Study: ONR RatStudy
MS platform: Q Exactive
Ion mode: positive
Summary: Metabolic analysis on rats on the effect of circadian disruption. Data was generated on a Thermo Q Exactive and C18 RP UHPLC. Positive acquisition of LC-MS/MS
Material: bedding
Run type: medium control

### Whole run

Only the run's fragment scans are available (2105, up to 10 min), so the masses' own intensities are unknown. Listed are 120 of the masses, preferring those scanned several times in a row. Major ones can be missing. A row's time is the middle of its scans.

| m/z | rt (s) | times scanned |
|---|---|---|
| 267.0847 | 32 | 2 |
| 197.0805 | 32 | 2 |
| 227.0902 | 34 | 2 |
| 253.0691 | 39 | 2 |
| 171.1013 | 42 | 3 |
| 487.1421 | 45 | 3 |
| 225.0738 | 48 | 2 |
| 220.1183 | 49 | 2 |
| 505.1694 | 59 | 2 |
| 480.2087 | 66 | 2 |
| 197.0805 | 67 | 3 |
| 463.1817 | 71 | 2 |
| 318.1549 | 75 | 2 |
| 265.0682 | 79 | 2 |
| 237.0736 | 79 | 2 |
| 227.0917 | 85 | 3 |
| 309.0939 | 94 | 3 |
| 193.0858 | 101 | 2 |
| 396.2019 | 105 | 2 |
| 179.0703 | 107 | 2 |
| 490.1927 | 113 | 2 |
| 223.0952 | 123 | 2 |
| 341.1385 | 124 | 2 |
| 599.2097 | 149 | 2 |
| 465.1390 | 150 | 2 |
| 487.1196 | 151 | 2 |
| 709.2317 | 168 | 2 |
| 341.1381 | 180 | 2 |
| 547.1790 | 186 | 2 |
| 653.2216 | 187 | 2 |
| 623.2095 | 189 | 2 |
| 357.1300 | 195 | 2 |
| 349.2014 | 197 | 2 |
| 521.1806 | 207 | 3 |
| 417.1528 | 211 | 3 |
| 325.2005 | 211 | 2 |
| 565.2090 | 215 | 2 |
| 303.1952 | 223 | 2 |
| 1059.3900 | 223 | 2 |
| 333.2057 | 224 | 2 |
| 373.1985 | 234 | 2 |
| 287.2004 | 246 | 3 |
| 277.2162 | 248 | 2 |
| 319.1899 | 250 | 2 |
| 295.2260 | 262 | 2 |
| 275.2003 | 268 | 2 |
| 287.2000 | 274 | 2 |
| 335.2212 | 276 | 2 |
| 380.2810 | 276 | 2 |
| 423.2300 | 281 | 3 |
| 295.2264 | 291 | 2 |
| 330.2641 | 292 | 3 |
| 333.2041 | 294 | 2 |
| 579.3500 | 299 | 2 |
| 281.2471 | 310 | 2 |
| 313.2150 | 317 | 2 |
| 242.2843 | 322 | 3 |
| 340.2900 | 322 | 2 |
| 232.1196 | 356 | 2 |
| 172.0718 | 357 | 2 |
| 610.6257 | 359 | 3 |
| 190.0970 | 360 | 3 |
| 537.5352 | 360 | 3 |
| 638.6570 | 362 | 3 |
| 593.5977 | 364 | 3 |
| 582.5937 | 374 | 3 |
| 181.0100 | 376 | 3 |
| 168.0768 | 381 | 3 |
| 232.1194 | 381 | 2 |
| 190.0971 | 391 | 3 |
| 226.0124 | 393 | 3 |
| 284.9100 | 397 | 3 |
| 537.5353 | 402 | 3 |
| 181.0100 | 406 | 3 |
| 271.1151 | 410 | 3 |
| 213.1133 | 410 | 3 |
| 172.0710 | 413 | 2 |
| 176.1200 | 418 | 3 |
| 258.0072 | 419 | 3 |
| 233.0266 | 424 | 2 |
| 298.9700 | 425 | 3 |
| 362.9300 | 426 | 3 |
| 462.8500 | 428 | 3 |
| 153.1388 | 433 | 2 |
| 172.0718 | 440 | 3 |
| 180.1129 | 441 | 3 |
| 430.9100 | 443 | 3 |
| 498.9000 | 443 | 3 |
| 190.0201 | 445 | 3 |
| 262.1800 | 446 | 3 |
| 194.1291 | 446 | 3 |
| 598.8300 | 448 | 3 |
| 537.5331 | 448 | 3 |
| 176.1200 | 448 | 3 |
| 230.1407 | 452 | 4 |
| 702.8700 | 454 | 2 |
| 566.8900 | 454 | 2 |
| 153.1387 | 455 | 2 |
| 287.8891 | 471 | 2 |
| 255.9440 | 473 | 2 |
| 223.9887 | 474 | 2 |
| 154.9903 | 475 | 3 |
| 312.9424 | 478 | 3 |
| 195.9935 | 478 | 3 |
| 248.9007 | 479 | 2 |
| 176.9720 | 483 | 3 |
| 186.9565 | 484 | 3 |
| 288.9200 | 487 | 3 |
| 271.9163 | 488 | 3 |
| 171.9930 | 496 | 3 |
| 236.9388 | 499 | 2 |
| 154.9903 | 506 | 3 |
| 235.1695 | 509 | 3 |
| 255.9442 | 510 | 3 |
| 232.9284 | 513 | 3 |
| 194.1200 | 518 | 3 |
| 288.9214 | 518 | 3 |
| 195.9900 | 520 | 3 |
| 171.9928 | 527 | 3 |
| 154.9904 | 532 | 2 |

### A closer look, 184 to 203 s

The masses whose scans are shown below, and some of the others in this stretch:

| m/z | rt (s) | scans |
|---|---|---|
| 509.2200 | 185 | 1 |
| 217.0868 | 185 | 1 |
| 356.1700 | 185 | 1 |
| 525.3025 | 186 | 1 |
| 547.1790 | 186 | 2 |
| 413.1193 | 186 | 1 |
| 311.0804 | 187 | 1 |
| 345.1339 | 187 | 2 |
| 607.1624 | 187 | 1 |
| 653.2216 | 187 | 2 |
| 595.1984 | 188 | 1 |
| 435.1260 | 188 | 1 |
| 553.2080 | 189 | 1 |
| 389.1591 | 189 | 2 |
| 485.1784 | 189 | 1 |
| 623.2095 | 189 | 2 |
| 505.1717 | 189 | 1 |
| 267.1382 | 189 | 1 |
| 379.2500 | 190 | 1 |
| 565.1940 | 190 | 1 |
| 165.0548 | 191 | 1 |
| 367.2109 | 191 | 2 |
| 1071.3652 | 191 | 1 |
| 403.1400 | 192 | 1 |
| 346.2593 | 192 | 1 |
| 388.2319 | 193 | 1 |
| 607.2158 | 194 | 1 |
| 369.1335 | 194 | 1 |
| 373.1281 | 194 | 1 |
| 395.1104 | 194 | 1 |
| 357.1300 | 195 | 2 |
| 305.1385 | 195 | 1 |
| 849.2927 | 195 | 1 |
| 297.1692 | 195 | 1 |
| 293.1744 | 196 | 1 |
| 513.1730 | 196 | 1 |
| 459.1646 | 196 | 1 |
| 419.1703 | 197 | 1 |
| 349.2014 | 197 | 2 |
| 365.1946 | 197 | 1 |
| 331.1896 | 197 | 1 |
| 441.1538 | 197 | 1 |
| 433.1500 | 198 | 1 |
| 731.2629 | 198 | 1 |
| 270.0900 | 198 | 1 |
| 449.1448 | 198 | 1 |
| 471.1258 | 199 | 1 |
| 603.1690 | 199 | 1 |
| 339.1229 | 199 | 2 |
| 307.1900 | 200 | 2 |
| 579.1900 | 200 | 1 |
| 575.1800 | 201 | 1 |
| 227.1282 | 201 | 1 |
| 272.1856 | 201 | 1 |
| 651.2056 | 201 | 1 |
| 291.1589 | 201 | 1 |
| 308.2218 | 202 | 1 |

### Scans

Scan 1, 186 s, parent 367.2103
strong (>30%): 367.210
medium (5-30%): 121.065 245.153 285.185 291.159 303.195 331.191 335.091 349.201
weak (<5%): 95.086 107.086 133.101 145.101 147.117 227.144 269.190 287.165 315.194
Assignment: Tentative composition C20H31O6+.
Annotated peaks:
  95.086: C7H11+
  107.086: C8H11+
  121.065: C8H9O+
  133.101: C10H13+
  145.101: C11H13+
  147.117: C11H15+
  245.153: C16H21O2+
  269.190: C19H25O+
  285.185: C19H25O2+
  287.165: C18H23O3+
  291.159: C17H23O4+
  303.195: C19H27O3+
  331.191: C20H27O4+
  349.201: C20H29O5+
  367.210: precursor

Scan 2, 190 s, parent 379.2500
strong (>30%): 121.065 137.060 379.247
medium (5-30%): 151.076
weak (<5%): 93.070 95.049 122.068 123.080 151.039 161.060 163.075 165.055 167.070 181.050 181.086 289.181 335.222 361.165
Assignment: Tentative formulas, best first: C22H35O5+, score 0.28; C19H39O5S+, score 0.08.

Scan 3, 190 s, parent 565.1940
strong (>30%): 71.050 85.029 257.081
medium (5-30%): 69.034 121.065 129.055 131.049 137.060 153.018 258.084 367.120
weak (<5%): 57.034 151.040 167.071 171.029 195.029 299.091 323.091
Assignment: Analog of Naringenin-7-O-rutinoside (CC1OC(OCC2OC(Oc3cc(O)c4c(c3)OC(c3ccc(O)cc3)CC4=O)C(O)C(O)C2O)C(O)C(O)C1O); mass difference -15.9949, -O. Likely C27H32O13, observed as [M+H]+. Probably one oxygen fewer (a deoxy form); the site is not known. Treat the relationship as a lead only.
Annotated peaks:
  57.034: C3H5O+
  69.034: C4H5O+
  71.050: C4H7O+
  85.029: C4H5O2+
  129.055: C6H9O3+
  131.049: C9H7O+
  151.040: C8H7O3+
  153.018: C7H5O4+
  171.029: C7H7O5+
  195.029: C9H7O5+
  257.081: C15H13O4+
  299.091: C17H15O5+
  323.091: C19H15O5+
  367.120: C21H19O6+

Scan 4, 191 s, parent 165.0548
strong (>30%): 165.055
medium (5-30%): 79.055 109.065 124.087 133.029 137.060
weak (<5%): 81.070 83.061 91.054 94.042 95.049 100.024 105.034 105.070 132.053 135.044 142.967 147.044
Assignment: The ion is C9H9O3+. Possibly formed in the source.
Annotated peaks:
  79.055: C6H7+
  81.070: C6H9+
  91.054: C7H7+
  94.042: C6H6O+•
  95.049: C6H7O+
  105.034: C7H5O+
  109.065: C7H9O+
  133.029: C8H5O2+
  135.044: C8H7O2+
  137.060: C8H9O2+
  147.044: C9H7O2+
  165.055: precursor

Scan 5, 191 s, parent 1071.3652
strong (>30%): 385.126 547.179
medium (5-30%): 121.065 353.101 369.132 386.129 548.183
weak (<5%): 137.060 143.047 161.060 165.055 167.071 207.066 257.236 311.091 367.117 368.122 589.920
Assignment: The ion is C50H64NaO24+. This ion alone may not settle the call.

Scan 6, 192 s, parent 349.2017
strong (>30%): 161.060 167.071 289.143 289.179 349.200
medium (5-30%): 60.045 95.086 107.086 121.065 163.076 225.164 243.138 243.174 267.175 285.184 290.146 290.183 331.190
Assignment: The ion is C20H29O5+.
Annotated peaks:
  95.086: C7H11+
  107.086: C8H11+
  121.065: C8H9O+
  161.060: C10H9O2+
  163.076: C10H11O2+
  167.071: C9H11O3+
  225.164: C17H21+
  243.138: C16H19O2+
  243.174: C17H23O+
  267.175: C19H23O+
  285.184: C19H25O2+
  289.143: C17H21O4+
  289.179: C18H25O3+
  331.190: C20H27O4+
  349.200: precursor

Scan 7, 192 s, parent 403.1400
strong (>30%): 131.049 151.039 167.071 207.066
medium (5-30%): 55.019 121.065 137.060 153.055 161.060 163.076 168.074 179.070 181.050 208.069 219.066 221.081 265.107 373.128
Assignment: The ion is C21H23O8+.
Annotated peaks:
  55.019: C3H3O+
  121.065: C8H9O+
  131.049: C9H7O+
  137.060: C8H9O2+
  151.039: C8H7O3+
  153.055: C8H9O3+
  161.060: C10H9O2+
  163.076: C10H11O2+
  167.071: C9H11O3+
  179.070: C10H11O3+
  181.050: C9H9O4+
  207.066: C11H11O4+
  219.066: C12H11O4+
  221.081: C12H13O4+
  265.107: C14H17O5+
  373.128: C20H21O7+

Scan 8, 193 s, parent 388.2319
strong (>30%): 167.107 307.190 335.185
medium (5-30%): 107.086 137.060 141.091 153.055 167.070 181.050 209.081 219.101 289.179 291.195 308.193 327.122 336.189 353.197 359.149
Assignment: Ion C19H34NO7+, likely [M+NH4]+ of C19H30O7; structure open.
Annotated peaks:
  107.086: C8H11+
  137.060: C8H9O2+
  141.091: C8H13O2+
  153.055: C8H9O3+
  167.070: C9H11O3+
  167.107: C10H15O2+
  181.050: C9H9O4+
  209.081: C11H13O4+
  289.179: C18H25O3+
  291.195: C18H27O3+
  307.190: C18H27O4+
  335.185: C19H27O5+
  353.197: C19H29O6+

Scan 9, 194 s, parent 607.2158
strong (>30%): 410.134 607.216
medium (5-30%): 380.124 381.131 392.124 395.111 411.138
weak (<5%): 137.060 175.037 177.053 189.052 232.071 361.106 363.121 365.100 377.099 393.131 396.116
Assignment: Ion C31H36NaO11+, likely [M+Na]+ of C31H36O11; structure open.
Possible structures for C31H36O11 [M+Na]+ (probability):
  buddlenol B, COc1cc(C(O)C(CO)Oc2c(OC)cc(C3Oc4c(OC)cc(C=CCO)cc4C3CO)cc2OC)ccc1O, p=0.47
  other, p=0.53
Annotated peaks:
  137.060: C8H9O2+
  175.037: C8H8NaO3+
  177.053: C8H10NaO3+
  377.099: C20H18NaO6+
  381.131: C20H22NaO6+
  393.131: C21H22NaO6+
  607.216: precursor

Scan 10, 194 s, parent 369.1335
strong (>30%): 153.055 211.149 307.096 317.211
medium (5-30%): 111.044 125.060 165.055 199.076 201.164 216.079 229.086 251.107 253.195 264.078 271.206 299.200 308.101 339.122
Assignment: Reads as calcium adduct ion (CaC15H25N2O6+).

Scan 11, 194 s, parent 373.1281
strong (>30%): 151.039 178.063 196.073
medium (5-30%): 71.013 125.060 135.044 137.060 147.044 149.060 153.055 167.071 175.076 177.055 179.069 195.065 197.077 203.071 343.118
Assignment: Ion C20H21O7+, likely [M+H]+ of C20H20O7; structure open.
Possible structures for C20H20O7 [M+H]+ (probability):
  COc1cc(C(=O)C(CO)Oc2ccc(C=CC=O)cc2OC)ccc1O (in silico), p=0.18
  other, p=0.82
Annotated peaks:
  71.013: C3H3O2+
  125.060: C7H9O2+
  135.044: C8H7O2+
  137.060: C8H9O2+
  147.044: C9H7O2+
  149.060: C9H9O2+
  151.039: C8H7O3+
  153.055: C8H9O3+
  167.071: C9H11O3+
  175.076: C11H11O2+
  177.055: C10H9O3+
  178.063: C10H10O3+•
  179.069: C10H11O3+
  195.065: C10H11O4+
  196.073: C10H12O4+•
  203.071: C12H11O3+
  343.118: C19H19O6+

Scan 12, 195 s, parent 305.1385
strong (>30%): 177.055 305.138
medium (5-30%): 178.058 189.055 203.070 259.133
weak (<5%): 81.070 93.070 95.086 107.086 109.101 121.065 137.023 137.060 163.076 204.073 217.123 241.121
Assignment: Ion C17H21O5+, likely [M+H]+ of C17H20O5; structure open. Likely class: Prenol lipids.
Possible structures for C17H20O5 [M+H]+ (probability):
  CC1(C(=O)O)CCCC2(C)c3cc(O)c(O)cc3C(=O)CC12 (in silico), p=0.09
  CC1(C(=O)O)CCCC2(C)c3ccc(O)c(O)c3C(=O)CC12 (in silico), p=0.06
  other, p=0.85
Annotated peaks:
  107.086: C8H11+
  137.023: C7H5O3+
  163.076: C10H11O2+
  177.055: C10H9O3+
  189.055: C11H9O3+
  203.070: C12H11O3+
  217.123: C14H17O2+
  259.133: C16H19O3+
  305.138: precursor

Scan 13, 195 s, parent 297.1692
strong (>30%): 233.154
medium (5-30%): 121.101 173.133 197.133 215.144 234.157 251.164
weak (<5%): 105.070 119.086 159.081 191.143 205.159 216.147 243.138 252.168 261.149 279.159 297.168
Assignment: Ion C16H25O5+, likely [M+H]+ of C16H24O5; structure open.
Annotated peaks:
  121.101: C9H13+
  173.133: C13H17+
  197.133: C15H17+
  215.144: C15H19O+
  233.154: C15H21O2+
  251.164: C15H23O3+
  279.159: C16H23O4+
  297.168: precursor

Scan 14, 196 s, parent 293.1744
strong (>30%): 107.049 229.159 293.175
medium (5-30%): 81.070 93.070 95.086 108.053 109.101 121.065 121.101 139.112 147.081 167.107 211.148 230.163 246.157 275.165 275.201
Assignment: Ion C17H25O4+, likely [M+H]+ of C17H24O4; structure open.
Possible structures for C17H24O4 [M+H]+ (probability):
  CC1(C(=O)O)CCCC2(C)C1CCC1=CC(=O)CCC12O, p=0.33
  Aquilarabietic acid K, CC1(C(=O)O)CCCC2(C)C3CCC(=O)CC3C(=O)CC12, p=0.03
  other, p=0.64
Annotated peaks:
  81.070: C6H9+
  93.070: C7H9+
  95.086: C7H11+
  107.049: C7H7O+
  109.101: C8H13+
  121.065: C8H9O+
  121.101: C9H13+
  139.112: C9H15O+
  147.081: C10H11O+
  167.107: C10H15O2+
  211.148: C16H19+
  229.159: C16H21O+
  275.165: C17H23O3+
  293.175: precursor

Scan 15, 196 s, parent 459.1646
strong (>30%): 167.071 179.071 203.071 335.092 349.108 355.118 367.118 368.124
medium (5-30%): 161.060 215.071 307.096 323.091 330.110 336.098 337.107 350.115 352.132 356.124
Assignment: The ion is C24H27O9+.
Annotated peaks:
  161.060: C10H9O2+
  167.071: C9H11O3+
  179.071: C10H11O3+
  203.071: C12H11O3+
  215.071: C13H11O3+
  307.096: C19H15O4+
  323.091: C19H15O5+
  330.110: C18H18O6+•
  336.098: C20H16O5+•
  337.107: C20H17O5+
  349.108: C21H17O5+
  350.115: C21H18O5+•
  352.132: C21H20O5+•
  355.118: C20H19O6+
  356.124: C20H20O6+•
  367.118: C21H19O6+

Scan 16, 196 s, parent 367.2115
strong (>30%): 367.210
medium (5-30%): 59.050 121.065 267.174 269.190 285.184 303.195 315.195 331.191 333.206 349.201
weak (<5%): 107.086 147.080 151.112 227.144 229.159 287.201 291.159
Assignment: Ion C20H31O6+, likely [M+H]+ of C20H30O6; structure open.
Annotated peaks:
  59.050: C3H7O+
  107.086: C8H11+
  121.065: C8H9O+
  147.080: C10H11O+
  151.112: C10H15O+
  229.159: C16H21O+
  267.174: C19H23O+
  269.190: C19H25O+
  285.184: C19H25O2+
  287.201: C19H27O2+
  291.159: C17H23O4+
  303.195: C19H27O3+
  331.191: C20H27O4+
  349.201: C20H29O5+
  367.210: precursor

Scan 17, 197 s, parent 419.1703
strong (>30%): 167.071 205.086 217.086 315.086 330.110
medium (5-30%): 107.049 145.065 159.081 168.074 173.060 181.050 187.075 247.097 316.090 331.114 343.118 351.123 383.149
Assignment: Tentative: syringaresinol (C22H26O8, [M+H]+), COc1cc(C2OCC3C(c4cc(OC)c(O)c(OC)c4)OCC23)cc(OC)c1O, or a close isomer.
Annotated peaks:
  107.049: C7H7O+
  145.065: C10H9O+
  167.071: C9H11O3+
  173.060: C11H9O2+
  181.050: C9H9O4+
  187.075: C12H11O2+
  205.086: C12H13O3+
  217.086: C13H13O3+
  247.097: C14H15O4+
  315.086: C17H15O6+
  330.110: C18H18O6+•
  343.118: C19H19O6+
  351.123: C21H19O5+

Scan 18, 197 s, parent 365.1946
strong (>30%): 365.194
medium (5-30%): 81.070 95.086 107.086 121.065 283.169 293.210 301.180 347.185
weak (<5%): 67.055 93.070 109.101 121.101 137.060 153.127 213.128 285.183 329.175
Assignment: Ion C20H29O6+, likely [M+H]+ of C20H28O6; structure open.
Annotated peaks:
  67.055: C5H7+
  81.070: C6H9+
  93.070: C7H9+
  95.086: C7H11+
  107.086: C8H11+
  109.101: C8H13+
  121.065: C8H9O+
  121.101: C9H13+
  137.060: C8H9O2+
  153.127: C10H17O+
  213.128: C15H17O+
  283.169: C19H23O2+
  293.210: C18H29O3+
  301.180: C19H25O3+
  329.175: C20H25O4+
  347.185: C20H27O5+
  365.194: precursor

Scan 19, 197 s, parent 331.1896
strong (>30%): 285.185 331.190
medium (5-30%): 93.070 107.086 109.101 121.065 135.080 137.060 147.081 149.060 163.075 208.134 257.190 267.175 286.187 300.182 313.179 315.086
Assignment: Ion C20H27O4+, likely [M+H]+ of C20H26O4; structure open.
Annotated peaks:
  93.070: C7H9+
  107.086: C8H11+
  109.101: C8H13+
  121.065: C8H9O+
  135.080: C9H11O+
  137.060: C8H9O2+
  147.081: C10H11O+
  149.060: C9H9O2+
  163.075: C10H11O2+
  257.190: C18H25O+
  267.175: C19H23O+
  285.185: C19H25O2+
  313.179: C20H25O3+
  331.190: precursor

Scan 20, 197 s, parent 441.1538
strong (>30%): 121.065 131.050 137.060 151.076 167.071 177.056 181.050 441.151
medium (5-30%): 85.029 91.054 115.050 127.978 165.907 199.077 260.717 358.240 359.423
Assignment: Comes out with scan 17, and the two masses fit one molecule, C22H26O8, as [M+H]+ there and [M+Na]+ here. Tentatively syringaresinol, COc1cc(C2OCC3C(c4cc(OC)c(O)c(OC)c4)OCC23)cc(OC)c1O (C22H26O8, [M+Na]+). This ion alone may not settle the call.
Annotated peaks:
  85.029: C4H5O2+
  91.054: C7H7+
  121.065: C8H9O+
  137.060: C8H9O2+
  151.076: C9H11O2+
  167.071: C9H11O3+
  181.050: C9H9O4+
  441.151: precursor

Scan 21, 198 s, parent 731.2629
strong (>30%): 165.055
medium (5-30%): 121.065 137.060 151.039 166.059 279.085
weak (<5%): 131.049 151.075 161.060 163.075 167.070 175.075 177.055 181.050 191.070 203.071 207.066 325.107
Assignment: Precursor ion composition C28H48N2O18P+; no structure assigned.
Annotated peaks:
  121.065: C8H9O+
  137.060: C8H9O2+
  151.039: C8H7O3+
  165.055: C9H9O3+
  279.085: C7H20O9P+

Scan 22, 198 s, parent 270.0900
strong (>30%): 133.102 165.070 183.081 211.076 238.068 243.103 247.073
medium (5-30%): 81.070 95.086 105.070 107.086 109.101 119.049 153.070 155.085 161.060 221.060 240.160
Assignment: Small ions: 155.085 C12H11+, 133.102 C10H13+, 109.101 C8H13+, 107.086 C8H11+, 105.070 C8H9+, 95.086 C7H11+, 81.070 C6H9+.

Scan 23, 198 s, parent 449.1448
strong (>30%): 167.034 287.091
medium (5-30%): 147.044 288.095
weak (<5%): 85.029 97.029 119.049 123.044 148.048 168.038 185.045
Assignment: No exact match. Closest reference: naringenin-7-O-glucoside, O=C1CC(c2ccc(O)cc2)Oc2cc(OC3OC(CO)C(O)C(O)C3O)cc(O)c21 ([M+H]+ 435.1286), shifted by +14.0157 (+CH2). That gives C22H24O10 ([M+H]+). Suggests one more CH2 (methylated form or homolog). The link is tentative.
Annotated peaks:
  85.029: C4H5O2+
  97.029: C5H5O2+
  119.049: C8H7O+
  123.044: C7H7O2+
  147.044: C9H7O2+
  167.034: C8H7O4+
  185.045: C8H9O5+
  287.091: C16H15O5+

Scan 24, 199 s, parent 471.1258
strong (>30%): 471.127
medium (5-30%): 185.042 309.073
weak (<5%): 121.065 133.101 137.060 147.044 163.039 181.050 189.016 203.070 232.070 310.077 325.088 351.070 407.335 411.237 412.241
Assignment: Elutes with scan 23, and the two masses fit one molecule, C22H24O10, as [M+H]+ there and [M+Na]+ here. [M+Na]+ of C22H24O10; a weak lead is Sakuranin, COc1cc2c(c(OC3OC(CO)C(O)C(O)C3O)c1)C(=O)CC(c1ccc(O)cc1)O2 or something close to it. Likely class: Flavonoids.
Possible structures for C22H24O10 [M+Na]+ (probability):
  Sakuranin, COc1cc2c(c(OC3OC(CO)C(O)C(O)C3O)c1)C(=O)CC(c1ccc(O)cc1)O2, p=0.40
  COc1cc(O)c(C(=O)C=Cc2ccc(O)cc2)c(OC2OC(CO)C(O)C(O)C2O)c1, p=0.04
  Cc1cc(OC2OC(CO)C(O)C(O)C2O)c2c(c1O)C(=O)CC(c1ccc(O)cc1)O2, p=0.04
  other, p=0.52
Annotated peaks:
  121.065: C8H9O+
  133.101: C10H13+
  137.060: C8H9O2+
  147.044: C9H7O2+
  163.039: C9H7O3+
  181.050: C9H9O4+
  185.042: C6H10NaO5+
  189.016: C8H6NaO4+
  203.070: C12H11O3+
  309.073: C16H14NaO5+
  325.088: C13H18NaO8+
  471.127: precursor

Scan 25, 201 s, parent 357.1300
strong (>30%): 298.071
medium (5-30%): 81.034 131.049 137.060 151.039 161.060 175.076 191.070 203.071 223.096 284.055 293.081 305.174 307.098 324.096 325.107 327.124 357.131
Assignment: Small ions: 81.034 C5H5O+.

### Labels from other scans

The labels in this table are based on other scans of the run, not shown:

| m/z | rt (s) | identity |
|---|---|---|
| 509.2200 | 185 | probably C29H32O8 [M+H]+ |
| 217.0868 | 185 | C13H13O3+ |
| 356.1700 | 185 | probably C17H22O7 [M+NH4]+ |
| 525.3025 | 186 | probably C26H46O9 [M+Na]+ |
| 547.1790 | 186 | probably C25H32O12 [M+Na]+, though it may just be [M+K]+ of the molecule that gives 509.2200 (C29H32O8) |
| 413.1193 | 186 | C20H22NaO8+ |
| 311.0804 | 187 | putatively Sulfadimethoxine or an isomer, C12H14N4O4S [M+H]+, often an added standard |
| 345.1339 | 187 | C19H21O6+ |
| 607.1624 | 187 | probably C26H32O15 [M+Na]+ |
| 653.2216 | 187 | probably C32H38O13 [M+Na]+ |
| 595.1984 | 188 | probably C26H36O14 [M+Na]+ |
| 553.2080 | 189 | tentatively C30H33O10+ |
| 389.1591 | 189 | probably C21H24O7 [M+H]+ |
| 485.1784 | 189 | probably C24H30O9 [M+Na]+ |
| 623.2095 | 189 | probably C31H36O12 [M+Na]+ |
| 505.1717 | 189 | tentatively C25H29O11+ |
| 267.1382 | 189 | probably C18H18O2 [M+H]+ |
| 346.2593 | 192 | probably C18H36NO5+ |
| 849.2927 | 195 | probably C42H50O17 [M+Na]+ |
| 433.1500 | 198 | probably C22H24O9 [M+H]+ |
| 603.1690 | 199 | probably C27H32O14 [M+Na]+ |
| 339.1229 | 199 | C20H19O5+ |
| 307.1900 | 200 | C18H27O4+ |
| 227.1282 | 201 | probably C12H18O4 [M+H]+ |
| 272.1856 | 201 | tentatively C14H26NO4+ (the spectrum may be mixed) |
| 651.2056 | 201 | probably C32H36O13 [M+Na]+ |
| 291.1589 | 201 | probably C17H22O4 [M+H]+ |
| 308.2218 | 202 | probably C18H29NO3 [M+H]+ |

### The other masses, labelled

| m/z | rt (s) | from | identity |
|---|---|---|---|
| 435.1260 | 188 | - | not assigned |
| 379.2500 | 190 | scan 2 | not assigned |
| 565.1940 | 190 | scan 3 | probably C27H32O13 [M+H]+ |
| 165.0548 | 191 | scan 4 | C9H9O3+ |
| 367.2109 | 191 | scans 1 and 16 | probably C20H30O6 [M+H]+ |
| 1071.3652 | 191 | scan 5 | probably C50H64NaO24+ |
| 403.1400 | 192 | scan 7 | C21H23O8+ |
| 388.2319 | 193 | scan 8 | probably C19H30O7 [M+NH4]+ |
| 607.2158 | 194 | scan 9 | probably C31H36O11 [M+Na]+ |
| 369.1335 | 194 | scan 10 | probably a calcium adduct ion |
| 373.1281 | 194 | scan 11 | probably C20H20O7 [M+H]+ |
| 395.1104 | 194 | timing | probably [M+Na]+ of the molecule that gives 373.1281 (C20H20O7) |
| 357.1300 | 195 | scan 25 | not assigned |
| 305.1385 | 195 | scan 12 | probably C17H20O5 [M+H]+ |
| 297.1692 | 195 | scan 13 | probably C16H24O5 [M+H]+ |
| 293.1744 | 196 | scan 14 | probably C17H24O4 [M+H]+ |
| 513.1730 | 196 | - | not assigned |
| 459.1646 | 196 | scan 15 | C24H27O9+ |
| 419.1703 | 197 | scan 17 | tentatively syringaresinol or an isomer, C22H26O8 [M+H]+ |
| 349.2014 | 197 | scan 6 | C20H29O5+ |
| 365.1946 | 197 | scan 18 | probably C20H28O6 [M+H]+ |
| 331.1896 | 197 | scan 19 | probably C20H26O4 [M+H]+ |
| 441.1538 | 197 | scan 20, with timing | probably [M+Na]+ of the molecule that gives 419.1703 (tentatively syringaresinol or an isomer) |
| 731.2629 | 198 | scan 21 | C28H48N2O18P+ |
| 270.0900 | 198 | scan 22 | not assigned |
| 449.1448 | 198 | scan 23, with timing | probably [M+H]+ of the molecule that gives 471.1258 (tentatively Sakuranin or an isomer) |
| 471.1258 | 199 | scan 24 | tentatively Sakuranin or an isomer, C22H24O10 [M+Na]+ |
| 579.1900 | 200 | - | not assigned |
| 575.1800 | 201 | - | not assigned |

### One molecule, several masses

- At 194 s, 2 masses probably come from one molecule, C20H20O7: 373.1281 [M+H]+ and 395.1104 [M+Na]+.
- At 197 s, 2 masses probably come from one molecule, tentatively syringaresinol or an isomer (C22H26O8): 419.1703 [M+H]+ and 441.1538 [M+Na]+.
- At 199 s, 2 masses probably come from one molecule, tentatively Sakuranin or an isomer (C22H24O10): 471.1258 [M+Na]+ and 449.1448 [M+H]+.